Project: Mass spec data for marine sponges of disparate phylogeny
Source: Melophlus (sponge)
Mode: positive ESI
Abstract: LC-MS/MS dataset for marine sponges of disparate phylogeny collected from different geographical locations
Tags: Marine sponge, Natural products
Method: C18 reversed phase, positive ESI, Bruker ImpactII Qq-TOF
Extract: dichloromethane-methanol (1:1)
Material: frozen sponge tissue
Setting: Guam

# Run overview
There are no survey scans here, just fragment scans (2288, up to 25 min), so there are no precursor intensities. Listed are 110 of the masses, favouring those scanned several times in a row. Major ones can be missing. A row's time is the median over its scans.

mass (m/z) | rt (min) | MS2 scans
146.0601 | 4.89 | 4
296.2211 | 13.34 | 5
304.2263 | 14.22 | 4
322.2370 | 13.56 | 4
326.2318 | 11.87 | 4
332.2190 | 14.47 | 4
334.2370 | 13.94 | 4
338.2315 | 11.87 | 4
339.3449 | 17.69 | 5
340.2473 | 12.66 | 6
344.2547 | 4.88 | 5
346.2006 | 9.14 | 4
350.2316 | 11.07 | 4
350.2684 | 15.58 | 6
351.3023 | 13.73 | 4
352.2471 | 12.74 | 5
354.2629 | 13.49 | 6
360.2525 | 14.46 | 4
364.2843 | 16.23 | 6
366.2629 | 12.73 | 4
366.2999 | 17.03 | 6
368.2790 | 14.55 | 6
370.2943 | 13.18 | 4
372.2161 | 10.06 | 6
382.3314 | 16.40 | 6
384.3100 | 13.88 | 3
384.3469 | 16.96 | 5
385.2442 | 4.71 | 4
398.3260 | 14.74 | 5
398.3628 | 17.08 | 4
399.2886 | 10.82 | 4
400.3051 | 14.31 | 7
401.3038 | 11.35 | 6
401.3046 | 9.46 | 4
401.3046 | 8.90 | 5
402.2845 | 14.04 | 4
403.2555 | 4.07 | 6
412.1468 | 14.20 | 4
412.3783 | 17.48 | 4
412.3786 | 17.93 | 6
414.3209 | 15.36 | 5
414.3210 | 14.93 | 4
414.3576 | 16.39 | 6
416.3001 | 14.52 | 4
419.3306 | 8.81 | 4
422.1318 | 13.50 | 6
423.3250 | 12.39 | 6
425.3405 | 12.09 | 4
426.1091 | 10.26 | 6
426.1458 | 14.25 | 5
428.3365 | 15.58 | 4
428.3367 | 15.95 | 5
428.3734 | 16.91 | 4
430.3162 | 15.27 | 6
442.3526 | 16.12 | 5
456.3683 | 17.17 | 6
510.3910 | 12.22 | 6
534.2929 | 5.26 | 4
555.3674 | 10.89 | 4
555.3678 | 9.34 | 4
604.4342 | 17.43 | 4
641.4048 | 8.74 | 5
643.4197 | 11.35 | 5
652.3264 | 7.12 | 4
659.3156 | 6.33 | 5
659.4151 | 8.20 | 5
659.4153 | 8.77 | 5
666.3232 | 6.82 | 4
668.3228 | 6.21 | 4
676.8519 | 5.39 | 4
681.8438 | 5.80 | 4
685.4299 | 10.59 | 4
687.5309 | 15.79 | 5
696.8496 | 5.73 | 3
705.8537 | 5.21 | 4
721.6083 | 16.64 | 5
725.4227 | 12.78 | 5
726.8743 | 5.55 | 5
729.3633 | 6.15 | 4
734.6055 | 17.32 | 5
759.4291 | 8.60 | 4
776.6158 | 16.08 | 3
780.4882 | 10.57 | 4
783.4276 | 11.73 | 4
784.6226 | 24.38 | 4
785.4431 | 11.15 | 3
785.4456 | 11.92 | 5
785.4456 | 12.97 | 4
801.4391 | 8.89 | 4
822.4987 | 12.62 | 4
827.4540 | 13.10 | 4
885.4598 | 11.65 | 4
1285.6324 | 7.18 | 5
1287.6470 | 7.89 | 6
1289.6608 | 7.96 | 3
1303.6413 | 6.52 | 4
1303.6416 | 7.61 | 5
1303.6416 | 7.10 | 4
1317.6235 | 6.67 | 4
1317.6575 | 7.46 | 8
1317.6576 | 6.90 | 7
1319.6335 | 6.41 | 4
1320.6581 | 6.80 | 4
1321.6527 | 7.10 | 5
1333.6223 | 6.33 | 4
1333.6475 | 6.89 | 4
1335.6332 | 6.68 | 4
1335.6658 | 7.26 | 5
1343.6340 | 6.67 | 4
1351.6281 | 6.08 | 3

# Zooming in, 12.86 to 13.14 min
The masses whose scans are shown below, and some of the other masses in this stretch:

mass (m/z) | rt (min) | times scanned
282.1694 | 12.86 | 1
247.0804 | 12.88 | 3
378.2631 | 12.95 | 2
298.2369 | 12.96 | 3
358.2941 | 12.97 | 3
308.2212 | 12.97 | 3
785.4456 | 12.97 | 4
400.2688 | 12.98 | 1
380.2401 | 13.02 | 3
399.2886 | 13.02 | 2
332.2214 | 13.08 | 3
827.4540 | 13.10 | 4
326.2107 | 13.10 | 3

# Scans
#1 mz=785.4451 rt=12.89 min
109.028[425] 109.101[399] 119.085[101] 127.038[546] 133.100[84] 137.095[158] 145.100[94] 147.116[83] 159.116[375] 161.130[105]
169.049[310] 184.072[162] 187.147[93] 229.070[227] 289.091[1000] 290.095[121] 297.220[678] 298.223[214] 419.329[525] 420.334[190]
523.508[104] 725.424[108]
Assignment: The ion is C44H65O12+.
Peaks: m/z 109.028 C6H5O2+; m/z 109.101 C8H13+; m/z 119.085 C9H11+; m/z 127.038 C6H7O3+; m/z 133.100 C10H13+; m/z 137.095 C9H13O+; m/z 147.116 C11H15+; m/z 159.116 C12H15+; m/z 169.049 C8H9O4+; m/z 229.070 C10H13O6+; m/z 289.091 C12H17O8+; m/z 297.220 C21H29O+; m/z 419.329 C30H43O+; m/z 725.424 C42H61O10+ loss of C2H4O2

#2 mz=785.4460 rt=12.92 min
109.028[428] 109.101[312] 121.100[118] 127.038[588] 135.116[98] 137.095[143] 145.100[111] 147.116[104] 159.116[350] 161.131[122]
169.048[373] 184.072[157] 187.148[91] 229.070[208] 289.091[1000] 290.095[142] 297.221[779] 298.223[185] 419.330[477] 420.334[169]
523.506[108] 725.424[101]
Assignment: The ion is C44H65O12+.
Peaks: m/z 109.028 C6H5O2+; m/z 109.101 C8H13+; m/z 121.100 C9H13+; m/z 127.038 C6H7O3+; m/z 135.116 C10H15+; m/z 137.095 C9H13O+; m/z 145.100 C11H13+; m/z 147.116 C11H15+; m/z 159.116 C12H15+; m/z 169.048 C8H9O4+; m/z 187.148 C14H19+; m/z 229.070 C10H13O6+; m/z 289.091 C12H17O8+; m/z 297.221 C21H29O+; m/z 419.330 C30H43O+; m/z 725.424 C42H61O10+ loss of C2H4O2

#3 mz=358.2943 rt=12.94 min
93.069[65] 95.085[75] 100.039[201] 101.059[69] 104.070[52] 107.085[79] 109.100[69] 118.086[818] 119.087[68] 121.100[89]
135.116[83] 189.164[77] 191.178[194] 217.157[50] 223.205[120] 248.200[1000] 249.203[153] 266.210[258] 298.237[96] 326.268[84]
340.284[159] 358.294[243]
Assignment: The ion is C20H40NO4+.
Peaks: m/z 93.069 C7H9+; m/z 95.085 C7H11+; m/z 100.039 C4H6NO2+; m/z 101.059 C5H9O2+; m/z 104.070 C4H10NO2+; m/z 107.085 C8H11+; m/z 109.100 C8H13+; m/z 118.086 C5H12NO2+; m/z 121.100 C9H13+; m/z 189.164 C14H21+; m/z 191.178 C14H23+; m/z 223.205 C15H27O+; m/z 298.237 C17H32NO3+ loss of C3H8O; m/z 326.268 C19H36NO3+ loss of CH4O; m/z 340.284 C20H38NO3+ loss of H2O; m/z 358.294 C20H40NO4+ precursor

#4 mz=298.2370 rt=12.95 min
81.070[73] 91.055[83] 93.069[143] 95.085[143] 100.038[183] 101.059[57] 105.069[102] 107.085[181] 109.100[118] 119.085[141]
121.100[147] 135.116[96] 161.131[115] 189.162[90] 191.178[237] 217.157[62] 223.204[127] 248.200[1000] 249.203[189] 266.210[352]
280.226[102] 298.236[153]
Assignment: C17H32NO3+; most likely C17H31NO3 as [M+H]+. No structure assigned.
Peaks: m/z 81.070 C6H9+; m/z 91.055 C7H7+; m/z 93.069 C7H9+; m/z 95.085 C7H11+; m/z 101.059 C5H9O2+; m/z 105.069 C8H9+; m/z 107.085 C8H11+; m/z 109.100 C8H13+; m/z 119.085 C9H11+; m/z 121.100 C9H13+; m/z 161.131 C12H17+; m/z 191.178 C14H23+; m/z 248.200 C16H26NO+; m/z 266.210 C16H28NO2+ loss of CH4O; m/z 280.226 C17H30NO2+ loss of H2O; m/z 298.236 C17H32NO3+ precursor

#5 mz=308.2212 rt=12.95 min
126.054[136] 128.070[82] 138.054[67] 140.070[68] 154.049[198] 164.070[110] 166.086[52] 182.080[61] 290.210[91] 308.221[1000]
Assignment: The ion is C18H30NO3+.
Peaks: m/z 126.054 C6H8NO2+; m/z 128.070 C6H10NO2+; m/z 138.054 C7H8NO2+; m/z 140.070 C7H10NO2+; m/z 154.049 C7H8NO3+; m/z 164.070 C9H10NO2+; m/z 166.086 C9H12NO2+; m/z 182.080 C9H12NO3+; m/z 290.210 C18H28NO2+ loss of H2O; m/z 308.221 C18H30NO3+ precursor

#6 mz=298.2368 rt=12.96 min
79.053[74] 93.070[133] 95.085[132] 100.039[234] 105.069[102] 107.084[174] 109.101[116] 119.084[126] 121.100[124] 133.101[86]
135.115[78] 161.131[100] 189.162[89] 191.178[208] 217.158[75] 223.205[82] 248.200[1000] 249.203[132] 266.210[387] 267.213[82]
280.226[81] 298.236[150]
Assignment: C17H32NO3+; most likely C17H31NO3 as [M+H]+. No structure assigned.
Peaks: m/z 79.053 C6H7+; m/z 93.070 C7H9+; m/z 95.085 C7H11+; m/z 100.039 C4H6NO2+; m/z 105.069 C8H9+; m/z 107.084 C8H11+; m/z 109.101 C8H13+; m/z 121.100 C9H13+; m/z 133.101 C10H13+; m/z 191.178 C14H23+; m/z 217.158 C15H21O+; m/z 223.205 C15H27O+ loss of C2H5NO2; m/z 248.200 C16H26NO+; m/z 266.210 C16H28NO2+ loss of CH4O; m/z 280.226 C17H30NO2+ loss of H2O; m/z 298.236 C17H32NO3+ precursor

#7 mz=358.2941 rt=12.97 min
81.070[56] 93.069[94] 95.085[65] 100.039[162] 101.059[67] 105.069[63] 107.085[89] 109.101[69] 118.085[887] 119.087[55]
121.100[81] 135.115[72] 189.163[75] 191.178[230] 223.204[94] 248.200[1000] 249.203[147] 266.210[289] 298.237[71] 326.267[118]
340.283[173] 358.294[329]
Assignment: The ion is C20H40NO4+.

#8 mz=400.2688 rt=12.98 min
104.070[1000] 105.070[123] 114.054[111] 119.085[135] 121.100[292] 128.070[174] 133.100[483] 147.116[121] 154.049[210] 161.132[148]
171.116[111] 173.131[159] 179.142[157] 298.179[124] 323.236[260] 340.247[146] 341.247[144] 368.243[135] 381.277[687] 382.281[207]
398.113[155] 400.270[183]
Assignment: Best ion formula, uncertain: C21H38NO6+.
Peaks: m/z 105.070 C8H9+; m/z 119.085 C9H11+; m/z 161.132 C12H17+; m/z 171.116 C13H15+; m/z 173.131 C13H17+; m/z 179.142 C12H19O+; m/z 298.179 C19H24NO2+; m/z 340.247 C19H34NO4+ loss of C2H4O2; m/z 368.243 C20H34NO5+ loss of CH4O; m/z 400.270 C21H38NO6+ precursor

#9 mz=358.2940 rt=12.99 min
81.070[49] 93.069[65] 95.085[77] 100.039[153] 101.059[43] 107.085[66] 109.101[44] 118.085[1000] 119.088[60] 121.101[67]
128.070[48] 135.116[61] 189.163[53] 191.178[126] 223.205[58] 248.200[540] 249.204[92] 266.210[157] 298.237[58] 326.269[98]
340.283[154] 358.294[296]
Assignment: The ion is C20H40NO4+.
Peaks: m/z 81.070 C6H9+; m/z 93.069 C7H9+; m/z 95.085 C7H11+; m/z 100.039 C4H6NO2+; m/z 101.059 C5H9O2+; m/z 107.085 C8H11+; m/z 109.101 C8H13+; m/z 118.085 C5H12NO2+; m/z 121.101 C9H13+; m/z 128.070 C6H10NO2+; m/z 135.116 C10H15+; m/z 189.163 C14H21+; m/z 191.178 C14H23+; m/z 223.205 C15H27O+; m/z 298.237 C17H32NO3+ loss of C3H8O; m/z 326.269 C19H36NO3+ loss of CH4O; m/z 340.283 C20H38NO3+ loss of H2O; m/z 358.294 C20H40NO4+ precursor

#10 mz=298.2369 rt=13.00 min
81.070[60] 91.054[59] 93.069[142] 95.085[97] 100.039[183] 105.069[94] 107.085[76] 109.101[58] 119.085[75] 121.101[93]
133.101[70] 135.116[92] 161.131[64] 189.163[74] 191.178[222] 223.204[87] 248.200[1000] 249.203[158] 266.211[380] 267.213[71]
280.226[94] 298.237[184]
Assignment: C17H32NO3+; most likely C17H31NO3 as [M+H]+. No structure assigned.
Peaks: m/z 81.070 C6H9+; m/z 91.054 C7H7+; m/z 93.069 C7H9+; m/z 95.085 C7H11+; m/z 100.039 C4H6NO2+; m/z 105.069 C8H9+; m/z 107.085 C8H11+; m/z 109.101 C8H13+; m/z 119.085 C9H11+; m/z 121.101 C9H13+; m/z 133.101 C10H13+; m/z 135.116 C10H15+; m/z 189.163 C14H21+; m/z 223.204 C15H27O+ loss of C2H5NO2; m/z 248.200 C16H26NO+; m/z 266.211 C16H28NO2+ loss of CH4O; m/z 280.226 C17H30NO2+ loss of H2O; m/z 298.237 C17H32NO3+ precursor

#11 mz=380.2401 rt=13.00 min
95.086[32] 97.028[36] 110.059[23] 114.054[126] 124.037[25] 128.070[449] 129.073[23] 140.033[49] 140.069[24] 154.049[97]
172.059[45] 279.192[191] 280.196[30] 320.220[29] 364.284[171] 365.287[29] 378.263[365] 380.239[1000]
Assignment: Fragments with one fitting formula: 140.033 C6H6NO3+, 114.054 C5H8NO2+, 95.086 C7H11+. Formula: undetermined. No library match.

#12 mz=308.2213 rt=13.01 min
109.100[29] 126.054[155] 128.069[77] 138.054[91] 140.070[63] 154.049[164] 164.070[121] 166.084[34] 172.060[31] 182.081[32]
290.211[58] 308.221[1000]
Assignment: The ion is C18H30NO3+.
Peaks: m/z 126.054 C6H8NO2+; m/z 138.054 C7H8NO2+; m/z 140.070 C7H10NO2+; m/z 154.049 C7H8NO3+; m/z 164.070 C9H10NO2+; m/z 182.081 C9H12NO3+; m/z 290.211 C18H28NO2+ loss of H2O; m/z 308.221 C18H30NO3+ precursor

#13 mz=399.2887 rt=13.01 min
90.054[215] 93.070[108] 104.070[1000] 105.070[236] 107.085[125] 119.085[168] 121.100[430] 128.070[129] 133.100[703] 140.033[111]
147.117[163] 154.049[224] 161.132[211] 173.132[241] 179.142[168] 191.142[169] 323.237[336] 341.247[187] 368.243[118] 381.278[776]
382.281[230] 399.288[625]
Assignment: Best ion formula, uncertain: C26H39O3+.
Peaks: m/z 93.070 C7H9+; m/z 105.070 C8H9+; m/z 107.085 C8H11+; m/z 119.085 C9H11+; m/z 121.100 C9H13+; m/z 133.100 C10H13+; m/z 147.117 C11H15+; m/z 161.132 C12H17+; m/z 173.132 C13H17+; m/z 179.142 C12H19O+; m/z 191.142 C13H19O+; m/z 323.237 C23H31O+ loss of C3H8O2; m/z 341.247 C23H33O2+ loss of C3H6O; m/z 381.278 C26H37O2+ loss of H2O; m/z 399.288 C26H39O3+ precursor

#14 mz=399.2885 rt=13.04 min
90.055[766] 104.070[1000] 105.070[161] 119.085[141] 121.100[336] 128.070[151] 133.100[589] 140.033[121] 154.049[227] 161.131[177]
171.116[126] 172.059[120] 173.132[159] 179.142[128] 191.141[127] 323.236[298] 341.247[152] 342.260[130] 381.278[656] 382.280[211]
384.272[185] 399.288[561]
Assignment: Best ion formula, uncertain: C26H39O3+.
Peaks: m/z 105.070 C8H9+; m/z 119.085 C9H11+; m/z 121.100 C9H13+; m/z 133.100 C10H13+; m/z 161.131 C12H17+; m/z 171.116 C13H15+; m/z 173.132 C13H17+; m/z 179.142 C12H19O+; m/z 323.236 C23H31O+ loss of C3H8O2; m/z 341.247 C23H33O2+ loss of C3H6O; m/z 381.278 C26H37O2+ loss of H2O; m/z 399.288 C26H39O3+ precursor

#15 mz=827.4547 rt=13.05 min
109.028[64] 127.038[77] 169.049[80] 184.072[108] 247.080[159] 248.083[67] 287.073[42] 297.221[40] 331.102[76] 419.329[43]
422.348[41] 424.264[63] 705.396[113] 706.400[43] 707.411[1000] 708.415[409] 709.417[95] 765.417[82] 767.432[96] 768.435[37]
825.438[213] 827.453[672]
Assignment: C44H68NaO13+; most likely C44H68O13 as [M+Na]+. No structure assigned.
Peaks: m/z 109.028 C6H5O2+; m/z 127.038 C6H7O3+; m/z 169.049 C8H9O4+; m/z 247.080 C10H15O7+; m/z 287.073 C10H16NaO8+; m/z 297.221 C21H29O+; m/z 767.432 C42H64NaO11+ loss of C2H4O2; m/z 827.453 C44H68NaO13+ precursor

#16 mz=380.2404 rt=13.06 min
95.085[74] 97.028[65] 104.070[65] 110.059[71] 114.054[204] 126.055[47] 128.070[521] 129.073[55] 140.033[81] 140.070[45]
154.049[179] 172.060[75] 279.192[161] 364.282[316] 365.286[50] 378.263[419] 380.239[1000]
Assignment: Fragments with one fitting formula: 140.033 C6H6NO3+, 114.054 C5H8NO2+, 104.070 C4H10NO2+, 95.085 C7H11+. Formula: undetermined. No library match.

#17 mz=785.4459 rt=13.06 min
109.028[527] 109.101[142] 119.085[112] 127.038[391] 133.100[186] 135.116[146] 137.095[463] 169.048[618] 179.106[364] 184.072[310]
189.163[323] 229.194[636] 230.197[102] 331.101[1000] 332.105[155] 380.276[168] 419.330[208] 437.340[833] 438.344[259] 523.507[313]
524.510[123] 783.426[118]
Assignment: Fragments with one fitting formula: 135.116 C10H15+, 119.085 C9H11+, 109.101 C8H13+. Formula: undetermined. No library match.

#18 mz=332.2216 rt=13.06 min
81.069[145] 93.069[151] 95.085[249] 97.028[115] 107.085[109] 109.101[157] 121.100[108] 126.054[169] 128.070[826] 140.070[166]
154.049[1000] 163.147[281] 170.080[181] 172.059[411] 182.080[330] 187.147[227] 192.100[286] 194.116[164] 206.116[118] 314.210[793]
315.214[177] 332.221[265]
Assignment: The ion is C20H30NO3+.
Peaks: m/z 81.069 C6H9+; m/z 93.069 C7H9+; m/z 95.085 C7H11+; m/z 97.028 C5H5O2+; m/z 107.085 C8H11+; m/z 109.101 C8H13+; m/z 121.100 C9H13+; m/z 126.054 C6H8NO2+; m/z 128.070 C6H10NO2+; m/z 140.070 C7H10NO2+; m/z 170.080 C8H12NO3+; m/z 187.147 C14H19+; m/z 314.210 C20H28NO2+ loss of H2O; m/z 332.221 C20H30NO3+ precursor

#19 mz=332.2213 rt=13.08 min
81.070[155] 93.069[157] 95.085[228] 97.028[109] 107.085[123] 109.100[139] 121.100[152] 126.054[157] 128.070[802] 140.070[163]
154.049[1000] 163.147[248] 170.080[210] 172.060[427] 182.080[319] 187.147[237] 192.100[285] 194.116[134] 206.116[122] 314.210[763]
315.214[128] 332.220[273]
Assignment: The ion is C20H30NO3+.
Peaks: m/z 81.070 C6H9+; m/z 93.069 C7H9+; m/z 95.085 C7H11+; m/z 97.028 C5H5O2+; m/z 107.085 C8H11+; m/z 109.100 C8H13+; m/z 121.100 C9H13+; m/z 126.054 C6H8NO2+; m/z 128.070 C6H10NO2+; m/z 140.070 C7H10NO2+; m/z 182.080 C9H12NO3+; m/z 314.210 C20H28NO2+ loss of H2O; m/z 332.220 C20H30NO3+ precursor

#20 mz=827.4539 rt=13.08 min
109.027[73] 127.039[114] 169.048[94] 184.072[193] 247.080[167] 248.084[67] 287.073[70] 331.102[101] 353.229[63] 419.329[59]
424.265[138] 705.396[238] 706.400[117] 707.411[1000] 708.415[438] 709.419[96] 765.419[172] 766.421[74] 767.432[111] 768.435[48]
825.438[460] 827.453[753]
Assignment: C44H68NaO13+; most likely C44H68O13 as [M+Na]+. No structure assigned.
Peaks: m/z 109.027 C6H5O2+; m/z 127.039 C6H7O3+; m/z 287.073 C10H16NaO8+; m/z 353.229 C18H34NaO5+; m/z 767.432 C42H64NaO11+ loss of C2H4O2; m/z 827.453 C44H68NaO13+ precursor

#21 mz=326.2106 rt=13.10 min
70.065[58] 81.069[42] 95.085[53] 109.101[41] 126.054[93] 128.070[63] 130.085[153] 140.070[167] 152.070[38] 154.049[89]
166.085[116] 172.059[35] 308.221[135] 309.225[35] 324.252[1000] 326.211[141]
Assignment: Fragments with one fitting formula: 95.085 C7H11+, 70.065 C4H8N+. Formula: undetermined. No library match.

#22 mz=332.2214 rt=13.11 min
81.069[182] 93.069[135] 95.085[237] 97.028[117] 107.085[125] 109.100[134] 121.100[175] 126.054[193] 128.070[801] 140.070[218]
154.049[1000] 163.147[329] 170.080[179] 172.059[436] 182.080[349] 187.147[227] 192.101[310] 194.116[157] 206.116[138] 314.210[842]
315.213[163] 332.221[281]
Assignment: The ion is C20H30NO3+.
Peaks: m/z 81.069 C6H9+; m/z 93.069 C7H9+; m/z 95.085 C7H11+; m/z 97.028 C5H5O2+; m/z 107.085 C8H11+; m/z 121.100 C9H13+; m/z 128.070 C6H10NO2+; m/z 140.070 C7H10NO2+; m/z 154.049 C7H8NO3+; m/z 182.080 C9H12NO3+; m/z 187.147 C14H19+; m/z 314.210 C20H28NO2+ loss of H2O; m/z 332.221 C20H30NO3+ precursor

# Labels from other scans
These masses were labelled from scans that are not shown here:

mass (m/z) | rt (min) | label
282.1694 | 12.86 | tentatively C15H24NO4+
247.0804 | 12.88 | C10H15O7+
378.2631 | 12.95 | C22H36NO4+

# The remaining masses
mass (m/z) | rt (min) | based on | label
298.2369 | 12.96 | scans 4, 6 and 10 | probably C17H31NO3 [M+H]+
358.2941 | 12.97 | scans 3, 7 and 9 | C20H40NO4+
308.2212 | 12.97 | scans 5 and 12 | C18H30NO3+
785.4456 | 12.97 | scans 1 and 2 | C44H65O12+
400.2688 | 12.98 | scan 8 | tentatively C21H38NO6+
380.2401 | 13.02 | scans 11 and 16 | not assigned
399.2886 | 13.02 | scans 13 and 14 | tentatively C26H39O3+
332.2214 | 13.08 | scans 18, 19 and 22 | C20H30NO3+
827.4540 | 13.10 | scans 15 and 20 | probably C44H68O13 [M+Na]+
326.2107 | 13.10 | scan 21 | not assigned